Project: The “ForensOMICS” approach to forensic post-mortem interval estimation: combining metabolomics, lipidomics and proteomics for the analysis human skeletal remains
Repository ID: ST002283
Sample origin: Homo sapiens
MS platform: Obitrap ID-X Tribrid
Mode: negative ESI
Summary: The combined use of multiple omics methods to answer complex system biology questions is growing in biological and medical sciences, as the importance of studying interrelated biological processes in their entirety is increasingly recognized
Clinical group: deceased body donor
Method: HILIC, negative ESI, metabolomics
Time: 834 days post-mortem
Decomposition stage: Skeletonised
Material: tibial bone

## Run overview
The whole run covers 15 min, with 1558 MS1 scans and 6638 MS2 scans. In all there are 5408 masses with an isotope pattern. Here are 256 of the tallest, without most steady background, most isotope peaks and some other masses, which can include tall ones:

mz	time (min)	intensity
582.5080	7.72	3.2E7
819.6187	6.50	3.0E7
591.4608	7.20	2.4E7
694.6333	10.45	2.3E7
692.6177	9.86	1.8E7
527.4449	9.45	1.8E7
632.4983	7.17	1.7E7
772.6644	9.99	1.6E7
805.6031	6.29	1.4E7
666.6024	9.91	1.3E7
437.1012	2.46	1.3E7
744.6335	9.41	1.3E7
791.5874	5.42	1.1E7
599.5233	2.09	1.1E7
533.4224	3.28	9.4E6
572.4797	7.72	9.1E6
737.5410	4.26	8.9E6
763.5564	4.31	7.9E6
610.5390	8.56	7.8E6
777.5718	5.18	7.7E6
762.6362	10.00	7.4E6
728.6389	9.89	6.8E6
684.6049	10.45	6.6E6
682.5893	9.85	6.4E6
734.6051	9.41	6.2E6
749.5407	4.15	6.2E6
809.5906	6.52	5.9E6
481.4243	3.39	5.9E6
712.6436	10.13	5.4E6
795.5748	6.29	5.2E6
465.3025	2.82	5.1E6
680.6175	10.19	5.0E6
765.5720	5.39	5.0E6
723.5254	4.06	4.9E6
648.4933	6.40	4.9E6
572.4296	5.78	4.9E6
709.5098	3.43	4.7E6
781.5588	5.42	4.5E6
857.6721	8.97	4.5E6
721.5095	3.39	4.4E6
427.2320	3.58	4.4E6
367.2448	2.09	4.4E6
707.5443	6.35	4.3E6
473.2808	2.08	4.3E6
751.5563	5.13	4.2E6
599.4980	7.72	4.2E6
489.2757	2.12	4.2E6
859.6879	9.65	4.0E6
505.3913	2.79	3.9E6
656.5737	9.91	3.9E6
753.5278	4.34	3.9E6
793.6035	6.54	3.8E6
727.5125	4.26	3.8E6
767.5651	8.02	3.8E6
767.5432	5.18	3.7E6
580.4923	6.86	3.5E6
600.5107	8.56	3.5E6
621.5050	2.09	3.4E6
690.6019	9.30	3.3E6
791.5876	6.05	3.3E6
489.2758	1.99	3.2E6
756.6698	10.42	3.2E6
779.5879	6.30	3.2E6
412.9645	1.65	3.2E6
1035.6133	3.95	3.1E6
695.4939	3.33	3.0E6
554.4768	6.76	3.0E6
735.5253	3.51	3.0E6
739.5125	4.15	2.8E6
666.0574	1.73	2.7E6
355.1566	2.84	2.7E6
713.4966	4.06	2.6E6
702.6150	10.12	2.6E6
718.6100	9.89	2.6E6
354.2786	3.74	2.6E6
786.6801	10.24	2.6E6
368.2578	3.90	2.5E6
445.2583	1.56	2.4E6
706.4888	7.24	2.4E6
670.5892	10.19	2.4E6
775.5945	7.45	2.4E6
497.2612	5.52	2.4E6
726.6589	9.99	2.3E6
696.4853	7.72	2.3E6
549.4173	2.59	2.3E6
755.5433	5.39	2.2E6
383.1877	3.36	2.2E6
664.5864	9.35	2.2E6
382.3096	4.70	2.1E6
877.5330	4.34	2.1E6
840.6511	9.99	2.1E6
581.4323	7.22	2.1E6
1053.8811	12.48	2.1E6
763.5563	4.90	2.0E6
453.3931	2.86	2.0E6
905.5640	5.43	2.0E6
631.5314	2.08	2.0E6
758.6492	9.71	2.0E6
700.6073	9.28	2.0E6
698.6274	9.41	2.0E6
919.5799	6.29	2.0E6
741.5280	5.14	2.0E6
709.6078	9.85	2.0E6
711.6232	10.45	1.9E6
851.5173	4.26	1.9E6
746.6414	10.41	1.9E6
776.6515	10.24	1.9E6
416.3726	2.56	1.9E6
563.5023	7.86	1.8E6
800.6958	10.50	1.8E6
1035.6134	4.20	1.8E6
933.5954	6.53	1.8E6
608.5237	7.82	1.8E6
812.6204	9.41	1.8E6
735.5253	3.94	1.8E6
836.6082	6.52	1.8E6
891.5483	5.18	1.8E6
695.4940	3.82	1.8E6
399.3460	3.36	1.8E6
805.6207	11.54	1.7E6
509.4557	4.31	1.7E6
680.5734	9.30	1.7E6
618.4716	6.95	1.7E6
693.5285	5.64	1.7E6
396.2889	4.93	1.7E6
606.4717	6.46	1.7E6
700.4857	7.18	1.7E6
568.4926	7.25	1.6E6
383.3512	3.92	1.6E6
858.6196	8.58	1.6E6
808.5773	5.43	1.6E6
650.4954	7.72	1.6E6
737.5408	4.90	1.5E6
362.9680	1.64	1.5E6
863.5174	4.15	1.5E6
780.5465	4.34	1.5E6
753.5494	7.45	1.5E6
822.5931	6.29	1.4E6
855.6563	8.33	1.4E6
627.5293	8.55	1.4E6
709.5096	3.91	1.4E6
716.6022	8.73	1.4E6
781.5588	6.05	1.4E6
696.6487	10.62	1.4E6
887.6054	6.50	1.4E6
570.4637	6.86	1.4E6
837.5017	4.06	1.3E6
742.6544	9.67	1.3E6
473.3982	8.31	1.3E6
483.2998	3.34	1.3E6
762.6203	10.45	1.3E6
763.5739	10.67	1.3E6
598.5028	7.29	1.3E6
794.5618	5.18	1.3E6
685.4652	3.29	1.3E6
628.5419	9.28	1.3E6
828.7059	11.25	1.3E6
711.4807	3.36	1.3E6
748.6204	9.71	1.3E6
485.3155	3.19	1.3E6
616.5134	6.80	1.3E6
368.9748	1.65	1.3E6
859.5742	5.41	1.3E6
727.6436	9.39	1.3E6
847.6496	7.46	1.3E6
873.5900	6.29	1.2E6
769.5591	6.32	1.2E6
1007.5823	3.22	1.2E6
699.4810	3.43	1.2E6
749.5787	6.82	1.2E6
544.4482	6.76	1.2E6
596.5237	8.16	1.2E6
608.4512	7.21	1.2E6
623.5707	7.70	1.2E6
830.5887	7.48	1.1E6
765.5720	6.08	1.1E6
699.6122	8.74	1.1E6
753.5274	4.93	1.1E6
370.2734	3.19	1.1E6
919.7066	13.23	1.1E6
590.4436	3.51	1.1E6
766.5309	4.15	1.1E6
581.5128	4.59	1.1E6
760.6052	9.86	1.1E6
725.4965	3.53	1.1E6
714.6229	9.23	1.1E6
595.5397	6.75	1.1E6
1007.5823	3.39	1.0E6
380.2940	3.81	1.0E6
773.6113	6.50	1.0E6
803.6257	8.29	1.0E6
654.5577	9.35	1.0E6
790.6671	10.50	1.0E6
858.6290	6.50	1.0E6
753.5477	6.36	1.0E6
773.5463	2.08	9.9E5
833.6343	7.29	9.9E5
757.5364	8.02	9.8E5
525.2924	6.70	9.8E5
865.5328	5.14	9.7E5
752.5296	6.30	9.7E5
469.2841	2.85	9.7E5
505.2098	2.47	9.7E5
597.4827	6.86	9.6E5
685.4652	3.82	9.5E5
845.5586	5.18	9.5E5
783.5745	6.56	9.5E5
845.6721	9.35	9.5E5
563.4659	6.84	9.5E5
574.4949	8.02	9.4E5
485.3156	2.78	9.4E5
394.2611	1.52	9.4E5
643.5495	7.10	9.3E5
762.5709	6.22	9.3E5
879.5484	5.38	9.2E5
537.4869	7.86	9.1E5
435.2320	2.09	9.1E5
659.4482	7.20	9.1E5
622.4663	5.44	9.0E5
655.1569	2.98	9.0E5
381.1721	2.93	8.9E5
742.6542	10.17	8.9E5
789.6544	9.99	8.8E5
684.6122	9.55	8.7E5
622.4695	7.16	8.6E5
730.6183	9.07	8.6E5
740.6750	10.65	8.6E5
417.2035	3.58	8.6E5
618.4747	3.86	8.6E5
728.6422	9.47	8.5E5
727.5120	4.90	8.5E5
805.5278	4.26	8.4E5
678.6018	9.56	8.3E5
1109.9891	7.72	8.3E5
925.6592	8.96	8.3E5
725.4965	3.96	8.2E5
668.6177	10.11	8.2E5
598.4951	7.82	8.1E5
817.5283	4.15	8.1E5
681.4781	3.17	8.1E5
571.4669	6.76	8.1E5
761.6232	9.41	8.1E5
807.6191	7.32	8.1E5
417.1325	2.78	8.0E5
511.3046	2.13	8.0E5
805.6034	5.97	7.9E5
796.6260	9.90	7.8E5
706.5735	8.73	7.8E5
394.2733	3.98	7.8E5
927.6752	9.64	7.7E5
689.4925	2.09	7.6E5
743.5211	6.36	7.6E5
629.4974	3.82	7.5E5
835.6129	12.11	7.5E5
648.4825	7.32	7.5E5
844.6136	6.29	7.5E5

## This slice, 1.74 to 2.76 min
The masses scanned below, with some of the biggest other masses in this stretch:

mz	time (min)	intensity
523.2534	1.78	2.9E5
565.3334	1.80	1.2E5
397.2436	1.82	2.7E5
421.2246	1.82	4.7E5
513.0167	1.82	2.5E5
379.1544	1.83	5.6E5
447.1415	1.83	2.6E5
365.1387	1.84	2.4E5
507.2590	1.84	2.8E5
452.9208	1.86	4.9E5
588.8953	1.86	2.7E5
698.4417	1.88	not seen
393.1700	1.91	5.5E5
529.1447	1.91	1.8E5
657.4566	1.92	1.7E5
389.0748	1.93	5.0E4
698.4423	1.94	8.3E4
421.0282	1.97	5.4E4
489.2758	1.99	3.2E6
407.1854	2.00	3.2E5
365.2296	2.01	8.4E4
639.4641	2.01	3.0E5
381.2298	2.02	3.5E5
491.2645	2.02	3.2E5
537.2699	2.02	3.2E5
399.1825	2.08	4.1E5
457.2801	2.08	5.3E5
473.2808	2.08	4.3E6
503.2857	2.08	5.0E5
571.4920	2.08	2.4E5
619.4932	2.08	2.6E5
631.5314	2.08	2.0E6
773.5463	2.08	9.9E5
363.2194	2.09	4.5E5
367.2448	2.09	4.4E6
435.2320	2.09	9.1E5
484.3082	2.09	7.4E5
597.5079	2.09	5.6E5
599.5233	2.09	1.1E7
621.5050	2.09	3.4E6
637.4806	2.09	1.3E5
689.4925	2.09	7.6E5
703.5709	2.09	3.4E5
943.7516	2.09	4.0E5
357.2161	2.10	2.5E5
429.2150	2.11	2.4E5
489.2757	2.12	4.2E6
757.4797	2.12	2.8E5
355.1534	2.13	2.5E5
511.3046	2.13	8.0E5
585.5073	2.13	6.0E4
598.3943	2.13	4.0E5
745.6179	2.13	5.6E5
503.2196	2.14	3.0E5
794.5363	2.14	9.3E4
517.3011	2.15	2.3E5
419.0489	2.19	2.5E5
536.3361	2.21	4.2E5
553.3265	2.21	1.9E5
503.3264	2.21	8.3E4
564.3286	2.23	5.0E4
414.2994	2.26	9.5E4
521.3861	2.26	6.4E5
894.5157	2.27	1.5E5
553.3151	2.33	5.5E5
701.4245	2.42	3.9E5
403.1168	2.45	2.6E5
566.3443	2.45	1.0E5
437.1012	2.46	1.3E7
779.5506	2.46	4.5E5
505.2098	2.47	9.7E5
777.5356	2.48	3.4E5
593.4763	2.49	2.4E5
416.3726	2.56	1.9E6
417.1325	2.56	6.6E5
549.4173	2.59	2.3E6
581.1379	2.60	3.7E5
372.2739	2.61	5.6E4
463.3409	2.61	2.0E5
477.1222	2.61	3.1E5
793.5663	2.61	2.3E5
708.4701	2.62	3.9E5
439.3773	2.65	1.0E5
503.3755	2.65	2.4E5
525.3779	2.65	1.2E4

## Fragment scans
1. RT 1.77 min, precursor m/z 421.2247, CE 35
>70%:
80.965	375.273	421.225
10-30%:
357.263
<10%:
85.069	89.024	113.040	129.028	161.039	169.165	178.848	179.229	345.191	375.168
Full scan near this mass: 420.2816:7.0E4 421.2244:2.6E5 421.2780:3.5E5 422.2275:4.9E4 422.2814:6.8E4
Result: Likely formula C20H38O7S ([M-H]-, ion C20H37O7S-). The spectrum may be mixed.
Structure candidates for C20H38O7S [M-H]-, most likely first: Docusate, CCCCC(CC)COC(=O)CC(C(=O)OCC(CC)CCCC)S(=O)(=O)O (0.26); 1,4-dioctoxy-1,4-dioxobutane-2-sulfonic acid, CCCCCCCCOC(=O)CC(C(=O)OCCCCCCCC)S(=O)(=O)O (0.10); 2,3-bis(2-ethylhexyl)-2-sulfobutanedioic acid, CCCCC(CC)CC(C(=O)O)C(CC(CC)CCCC)(C(=O)O)S(=O)(=O)O (0.08); not listed (0.56)
Peaks: 80.965 = HO3S-; 89.024 = C3H5O3-; 345.191 = C17H29O7- (C3H8S lost); 357.263 = C20H37O5- (O2S lost); 421.225 = C20H37O7S- (precursor)

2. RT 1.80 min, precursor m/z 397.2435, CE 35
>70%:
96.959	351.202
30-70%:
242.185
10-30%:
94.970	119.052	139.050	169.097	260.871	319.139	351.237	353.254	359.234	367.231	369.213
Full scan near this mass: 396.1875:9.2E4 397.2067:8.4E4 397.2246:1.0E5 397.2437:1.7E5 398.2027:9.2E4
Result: Mass differences fit C2H6O to 351.202. The spectrum may be mixed.

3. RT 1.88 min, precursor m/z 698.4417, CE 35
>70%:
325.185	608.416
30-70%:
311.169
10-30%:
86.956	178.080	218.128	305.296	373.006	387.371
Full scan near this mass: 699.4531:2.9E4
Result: Likely formula C32H59N7O7 ([M+HCOO]-, ion C33H60N7O9-). This scan alone may not settle the call.
Peaks: 305.296 = C20H37N2-

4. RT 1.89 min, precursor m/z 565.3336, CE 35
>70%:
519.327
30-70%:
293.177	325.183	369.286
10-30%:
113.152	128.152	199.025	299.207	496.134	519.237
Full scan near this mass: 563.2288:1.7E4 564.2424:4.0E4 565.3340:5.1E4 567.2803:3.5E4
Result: Mass differences fit CH2O2 to 519.327. Ranked ion formulas (unconfirmed): C26H49N2O11- 0.13.

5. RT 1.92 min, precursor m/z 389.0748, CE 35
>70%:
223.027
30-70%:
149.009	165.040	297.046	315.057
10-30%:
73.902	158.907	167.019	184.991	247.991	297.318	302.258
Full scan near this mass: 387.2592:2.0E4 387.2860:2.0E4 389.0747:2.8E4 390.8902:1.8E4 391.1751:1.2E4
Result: Ranked ion formulas (unconfirmed): C14H18N2O9P- 0.36.

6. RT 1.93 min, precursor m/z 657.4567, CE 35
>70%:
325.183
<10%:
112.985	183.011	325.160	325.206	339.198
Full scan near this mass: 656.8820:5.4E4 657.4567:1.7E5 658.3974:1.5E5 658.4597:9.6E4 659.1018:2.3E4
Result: Tentative composition C36H65O10-. This ion alone may not settle the call.

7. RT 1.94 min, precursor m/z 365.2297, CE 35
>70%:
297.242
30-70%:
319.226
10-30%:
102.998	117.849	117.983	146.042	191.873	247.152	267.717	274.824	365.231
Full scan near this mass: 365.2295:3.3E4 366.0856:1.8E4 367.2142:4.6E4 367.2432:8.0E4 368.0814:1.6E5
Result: Ranked ion formulas (unconfirmed): C21H33O5- 0.22.

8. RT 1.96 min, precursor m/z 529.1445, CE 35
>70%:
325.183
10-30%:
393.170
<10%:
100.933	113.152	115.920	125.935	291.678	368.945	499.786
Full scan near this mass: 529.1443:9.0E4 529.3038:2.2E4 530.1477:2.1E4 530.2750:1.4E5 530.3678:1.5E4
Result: Ranked ion formulas (unconfirmed): C25H25N2O11- 0.09.

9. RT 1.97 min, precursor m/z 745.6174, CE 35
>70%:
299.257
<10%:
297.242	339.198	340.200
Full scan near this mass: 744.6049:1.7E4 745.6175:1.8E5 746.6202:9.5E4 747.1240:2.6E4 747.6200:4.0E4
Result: Ranked ion formulas (unconfirmed): C42H86N2O6P- 0.15.

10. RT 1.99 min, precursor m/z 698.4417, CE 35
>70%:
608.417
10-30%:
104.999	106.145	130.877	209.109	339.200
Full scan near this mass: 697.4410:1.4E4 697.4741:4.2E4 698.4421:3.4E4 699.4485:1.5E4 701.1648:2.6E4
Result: The ion is C33H60N7O9-. This scan alone may not settle the call.

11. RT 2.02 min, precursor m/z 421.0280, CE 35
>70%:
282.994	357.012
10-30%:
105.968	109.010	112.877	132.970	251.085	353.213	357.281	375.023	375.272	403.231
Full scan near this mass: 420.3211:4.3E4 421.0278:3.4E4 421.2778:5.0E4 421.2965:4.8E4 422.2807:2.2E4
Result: Mass differences fit CH2O2 + H2O to 357.012. The spectrum may be mixed.

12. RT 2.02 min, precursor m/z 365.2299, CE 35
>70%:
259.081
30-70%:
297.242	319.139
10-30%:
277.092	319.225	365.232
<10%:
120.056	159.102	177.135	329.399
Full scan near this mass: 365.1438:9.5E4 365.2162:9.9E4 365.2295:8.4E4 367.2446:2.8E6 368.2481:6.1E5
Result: Likely metal adduct ion. The spectrum may be mixed.

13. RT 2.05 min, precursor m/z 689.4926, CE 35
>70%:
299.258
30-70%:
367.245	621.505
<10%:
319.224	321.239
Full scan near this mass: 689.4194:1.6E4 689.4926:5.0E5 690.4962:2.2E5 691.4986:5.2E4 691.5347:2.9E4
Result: Ranked ion formulas (unconfirmed): C41H69O8- 0.17.

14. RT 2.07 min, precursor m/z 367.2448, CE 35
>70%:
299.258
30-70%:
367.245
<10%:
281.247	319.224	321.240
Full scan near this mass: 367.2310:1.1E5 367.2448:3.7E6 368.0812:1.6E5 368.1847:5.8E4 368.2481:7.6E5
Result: Ranked ion formulas (unconfirmed): C21H35O5- 0.74. Top candidate: [M-H]- of C21H36O5.

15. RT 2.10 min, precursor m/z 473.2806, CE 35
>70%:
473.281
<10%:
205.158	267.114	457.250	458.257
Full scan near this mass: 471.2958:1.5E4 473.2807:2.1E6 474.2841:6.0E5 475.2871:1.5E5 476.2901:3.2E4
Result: The ion is C28H42O4P-.
Peaks: 205.158 = C14H21O-; 267.114 = C14H20O3P-; 457.250 = C27H38O4P- (CH4 lost); 473.281 = C28H42O4P- (precursor)

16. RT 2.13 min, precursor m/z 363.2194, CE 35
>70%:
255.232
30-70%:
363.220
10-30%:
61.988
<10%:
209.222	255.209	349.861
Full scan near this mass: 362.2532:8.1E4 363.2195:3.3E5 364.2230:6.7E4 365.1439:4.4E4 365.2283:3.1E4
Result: Tentative composition C18H35O5S-. This scan alone may not settle the call.
Peaks: 255.232 = C16H31O2-; 363.220 = C18H35O5S- (precursor)

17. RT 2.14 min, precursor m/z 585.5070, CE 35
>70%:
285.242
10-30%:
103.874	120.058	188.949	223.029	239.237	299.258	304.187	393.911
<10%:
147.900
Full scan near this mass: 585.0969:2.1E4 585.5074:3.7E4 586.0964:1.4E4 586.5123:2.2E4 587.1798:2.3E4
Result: Ranked ion formulas (unconfirmed): C35H69O6- 0.55. If C35H69O6-: fragments: 299.258 C18H35O3-, 285.242 C17H33O3-, 239.237 C16H31O-.

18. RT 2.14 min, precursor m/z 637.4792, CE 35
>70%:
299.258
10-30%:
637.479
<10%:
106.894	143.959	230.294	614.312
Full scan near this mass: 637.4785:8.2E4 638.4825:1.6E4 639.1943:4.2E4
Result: Ranked ion formulas (unconfirmed): C36H65N2O7- 0.13; C41H65O5- 0.10.

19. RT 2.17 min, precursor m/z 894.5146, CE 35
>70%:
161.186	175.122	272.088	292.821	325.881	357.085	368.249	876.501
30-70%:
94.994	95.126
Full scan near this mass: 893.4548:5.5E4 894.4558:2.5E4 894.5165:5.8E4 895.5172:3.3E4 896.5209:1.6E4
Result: Tentative composition C41H71F3N7O11-. This ion alone may not settle the call.
Peaks: 175.122 = C11H15N2-; 876.501 = C41H69F3N7O10- (H2O lost)

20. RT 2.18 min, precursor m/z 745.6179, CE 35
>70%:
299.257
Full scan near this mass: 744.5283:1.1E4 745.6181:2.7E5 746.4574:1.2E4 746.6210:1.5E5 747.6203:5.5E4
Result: Ranked ion formulas (unconfirmed): C42H86N2O6P- 0.11.

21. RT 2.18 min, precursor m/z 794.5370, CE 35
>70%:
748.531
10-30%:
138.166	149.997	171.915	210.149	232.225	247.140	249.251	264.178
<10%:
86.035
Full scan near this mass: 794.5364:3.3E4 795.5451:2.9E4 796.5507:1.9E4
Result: The ion is C40H72N7O9-. This scan alone may not settle the call.
Peaks: 210.149 = C12H20NO2-; 232.225 = C9H26N7-; 247.140 = C9H19N4O4-; 264.178 = C8H22N7O3-; 748.531 = C39H70N7O7- (CH2O2 lost)

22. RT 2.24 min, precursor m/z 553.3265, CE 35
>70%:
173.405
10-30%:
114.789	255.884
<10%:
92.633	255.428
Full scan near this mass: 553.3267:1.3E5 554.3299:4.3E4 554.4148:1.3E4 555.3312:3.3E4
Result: Tentative composition C31H50ClO6-. This ion alone may not settle the call. Much of the strong signal is not assigned to this ion.

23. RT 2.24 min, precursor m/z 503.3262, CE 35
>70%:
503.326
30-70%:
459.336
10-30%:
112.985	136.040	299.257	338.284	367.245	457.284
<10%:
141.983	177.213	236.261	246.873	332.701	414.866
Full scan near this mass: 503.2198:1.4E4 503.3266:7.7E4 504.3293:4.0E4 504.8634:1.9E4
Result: Mass differences fit CO2 to 459.336, C2H6O to 457.284.

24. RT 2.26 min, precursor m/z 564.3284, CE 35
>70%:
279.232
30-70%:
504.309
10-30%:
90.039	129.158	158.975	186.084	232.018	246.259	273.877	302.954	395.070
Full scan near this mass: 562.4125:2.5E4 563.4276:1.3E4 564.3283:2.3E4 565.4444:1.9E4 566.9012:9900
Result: Lipid: LPC 18:2 (C26H50NO7P, [M+HCOO]-). Double-bond position and branching are not determined.
Peaks: 279.232 = C18H31O2-; 504.309 = C25H47NO7P- (C2H4O2 lost)

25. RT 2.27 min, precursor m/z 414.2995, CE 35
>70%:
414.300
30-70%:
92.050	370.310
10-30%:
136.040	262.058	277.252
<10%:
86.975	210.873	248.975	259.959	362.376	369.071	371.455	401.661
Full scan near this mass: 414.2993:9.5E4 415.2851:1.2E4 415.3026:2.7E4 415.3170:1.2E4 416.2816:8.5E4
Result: Tentative composition C26H40NO3-.
Peaks: 92.050 = C6H6N-; 136.040 = C7H6NO2-; 277.252 = C19H33O-; 370.310 = C25H40NO- (CO2 lost); 414.300 = C26H40NO3- (precursor)

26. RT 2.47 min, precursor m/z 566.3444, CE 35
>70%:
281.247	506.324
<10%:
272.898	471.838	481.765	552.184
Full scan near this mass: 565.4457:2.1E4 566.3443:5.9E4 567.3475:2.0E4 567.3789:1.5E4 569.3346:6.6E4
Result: Fragments are those of a lysophosphatidylcholine. Mass fits LPC 18:1, C26H52NO7P, as [M+HCOO]-.
Peaks: 281.247 = C18H33O2-; 506.324 = C25H49NO7P- (C2H4O2 lost)

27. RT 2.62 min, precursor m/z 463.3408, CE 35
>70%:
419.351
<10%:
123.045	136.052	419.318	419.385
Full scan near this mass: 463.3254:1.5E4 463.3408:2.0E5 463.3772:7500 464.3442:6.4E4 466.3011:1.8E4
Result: The ion is C28H47O5-. Likely class: Prenol lipids.
Peaks: 419.351 = C27H47O3- (CO2 lost)

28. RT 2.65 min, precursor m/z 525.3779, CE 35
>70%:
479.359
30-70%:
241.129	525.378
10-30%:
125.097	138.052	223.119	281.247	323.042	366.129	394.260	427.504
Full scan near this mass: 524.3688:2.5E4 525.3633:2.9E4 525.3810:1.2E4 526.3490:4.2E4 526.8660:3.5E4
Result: The ion is C30H53O7-. This scan alone may not settle the call. The spectrum may be mixed.

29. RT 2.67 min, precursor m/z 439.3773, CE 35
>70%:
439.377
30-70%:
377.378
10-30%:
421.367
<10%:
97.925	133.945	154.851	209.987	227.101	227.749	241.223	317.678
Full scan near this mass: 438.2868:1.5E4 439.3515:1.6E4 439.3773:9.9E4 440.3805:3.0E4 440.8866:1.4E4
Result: Tentative composition C27H51O4-.
Structure candidates for C27H52O4 [M-H]-, most likely first: heptacosanedioic acid, O=C(O)CCCCCCCCCCCCCCCCCCCCCCCCCC(=O)O (0.16); not listed (0.84)
Peaks: 377.378 = C26H49O- (CH2O3 lost); 421.367 = C27H49O3- (H2O lost); 439.377 = C27H51O4- (precursor)

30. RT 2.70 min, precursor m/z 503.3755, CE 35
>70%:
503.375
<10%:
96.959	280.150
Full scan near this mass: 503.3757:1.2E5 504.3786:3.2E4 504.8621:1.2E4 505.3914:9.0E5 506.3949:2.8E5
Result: Tentative composition C31H51O5-. This scan alone may not settle the call.

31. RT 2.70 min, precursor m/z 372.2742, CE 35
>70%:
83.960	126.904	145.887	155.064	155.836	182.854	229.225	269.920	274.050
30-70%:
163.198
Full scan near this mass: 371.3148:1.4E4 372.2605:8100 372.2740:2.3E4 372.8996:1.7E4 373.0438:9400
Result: Tentative composition C20H38NO5-. This scan alone may not settle the call. Much of the strong signal is not assigned to this ion. The spectrum may be mixed.

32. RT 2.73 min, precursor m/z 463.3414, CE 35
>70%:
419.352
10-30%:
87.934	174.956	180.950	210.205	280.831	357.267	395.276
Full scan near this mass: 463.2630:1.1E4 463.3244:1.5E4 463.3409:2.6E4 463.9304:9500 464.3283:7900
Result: Tentative composition C28H47O5-. This scan alone may not settle the call. The spectrum may be mixed.
Structure candidates for C28H48O5 [M-H]-, most likely first: 5-Thca, CC(C)CCCC(C)C1CCC2C3C(O)CC4(C(=O)O)CC(O)CCC4(C)C3CC(O)C12C (0.07); CC(CCC(C)C1CCC2C3C(O)CC4CC(O)CCC4(C)C3CC(O)C12C)C(C)C(=O)O (0.04); not listed (0.89)
Peaks: 395.276 = C23H39O5- (C5H8 lost); 419.352 = C27H47O3- (CO2 lost)

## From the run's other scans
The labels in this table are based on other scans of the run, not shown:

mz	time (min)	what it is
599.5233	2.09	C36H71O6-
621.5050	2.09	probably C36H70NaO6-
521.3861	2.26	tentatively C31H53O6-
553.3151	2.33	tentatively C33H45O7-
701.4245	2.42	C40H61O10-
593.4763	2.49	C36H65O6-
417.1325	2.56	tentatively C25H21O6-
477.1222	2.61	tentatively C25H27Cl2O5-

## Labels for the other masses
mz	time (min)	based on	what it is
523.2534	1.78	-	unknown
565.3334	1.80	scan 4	unknown
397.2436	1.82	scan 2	unknown
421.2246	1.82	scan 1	probably C20H38O7S [M-H]- (the spectrum may be mixed)
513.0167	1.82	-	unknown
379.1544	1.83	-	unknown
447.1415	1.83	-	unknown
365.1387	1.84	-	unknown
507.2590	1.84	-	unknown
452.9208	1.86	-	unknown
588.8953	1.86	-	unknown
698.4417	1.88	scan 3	probably C32H59N7O7 [M+HCOO]- (not in the survey scan, so doubtful)
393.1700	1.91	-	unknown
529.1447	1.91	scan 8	unknown
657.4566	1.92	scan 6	tentatively C36H65O10-
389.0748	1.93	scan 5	unknown
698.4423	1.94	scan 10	probably C33H60N7O9-
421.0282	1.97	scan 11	unknown
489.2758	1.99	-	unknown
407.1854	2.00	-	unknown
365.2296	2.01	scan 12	probably a metal adduct ion
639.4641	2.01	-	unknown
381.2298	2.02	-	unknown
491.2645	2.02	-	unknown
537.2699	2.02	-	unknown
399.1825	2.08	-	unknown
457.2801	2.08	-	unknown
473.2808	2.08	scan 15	C28H42O4P-
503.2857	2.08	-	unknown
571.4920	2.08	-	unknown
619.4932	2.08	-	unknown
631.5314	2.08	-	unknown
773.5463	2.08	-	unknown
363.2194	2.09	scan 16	tentatively C18H35O5S-
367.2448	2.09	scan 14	unknown
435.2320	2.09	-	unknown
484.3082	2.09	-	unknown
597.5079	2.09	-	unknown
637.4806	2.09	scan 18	unknown
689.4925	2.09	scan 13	unknown
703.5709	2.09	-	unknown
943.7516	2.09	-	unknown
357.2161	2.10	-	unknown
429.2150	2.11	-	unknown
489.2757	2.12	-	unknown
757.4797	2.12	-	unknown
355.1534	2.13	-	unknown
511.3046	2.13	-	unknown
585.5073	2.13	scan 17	unknown
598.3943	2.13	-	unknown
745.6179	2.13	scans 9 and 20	unknown
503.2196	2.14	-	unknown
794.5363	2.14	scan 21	probably C40H72N7O9-
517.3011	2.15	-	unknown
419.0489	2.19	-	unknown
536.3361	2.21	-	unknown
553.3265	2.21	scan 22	tentatively C31H50ClO6- (the spectrum may be mixed)
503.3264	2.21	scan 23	unknown
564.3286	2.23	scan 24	LPC 18:2, C26H50NO7P [M+HCOO]-
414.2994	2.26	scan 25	tentatively C26H40NO3-
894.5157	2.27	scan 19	tentatively C41H71F3N7O11-
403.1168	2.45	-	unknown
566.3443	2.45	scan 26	LPC 18:1, C26H52NO7P [M+HCOO]-
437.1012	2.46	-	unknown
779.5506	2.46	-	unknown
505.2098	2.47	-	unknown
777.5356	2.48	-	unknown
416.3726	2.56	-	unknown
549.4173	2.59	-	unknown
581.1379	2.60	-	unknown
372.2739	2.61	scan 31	tentatively C20H38NO5- (the spectrum may be mixed)
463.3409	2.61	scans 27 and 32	C28H47O5-
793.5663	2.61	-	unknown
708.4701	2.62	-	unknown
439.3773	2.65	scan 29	tentatively C27H51O4-
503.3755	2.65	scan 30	tentatively C31H51O5-
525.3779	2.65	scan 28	probably C30H53O7- (the spectrum may be mixed)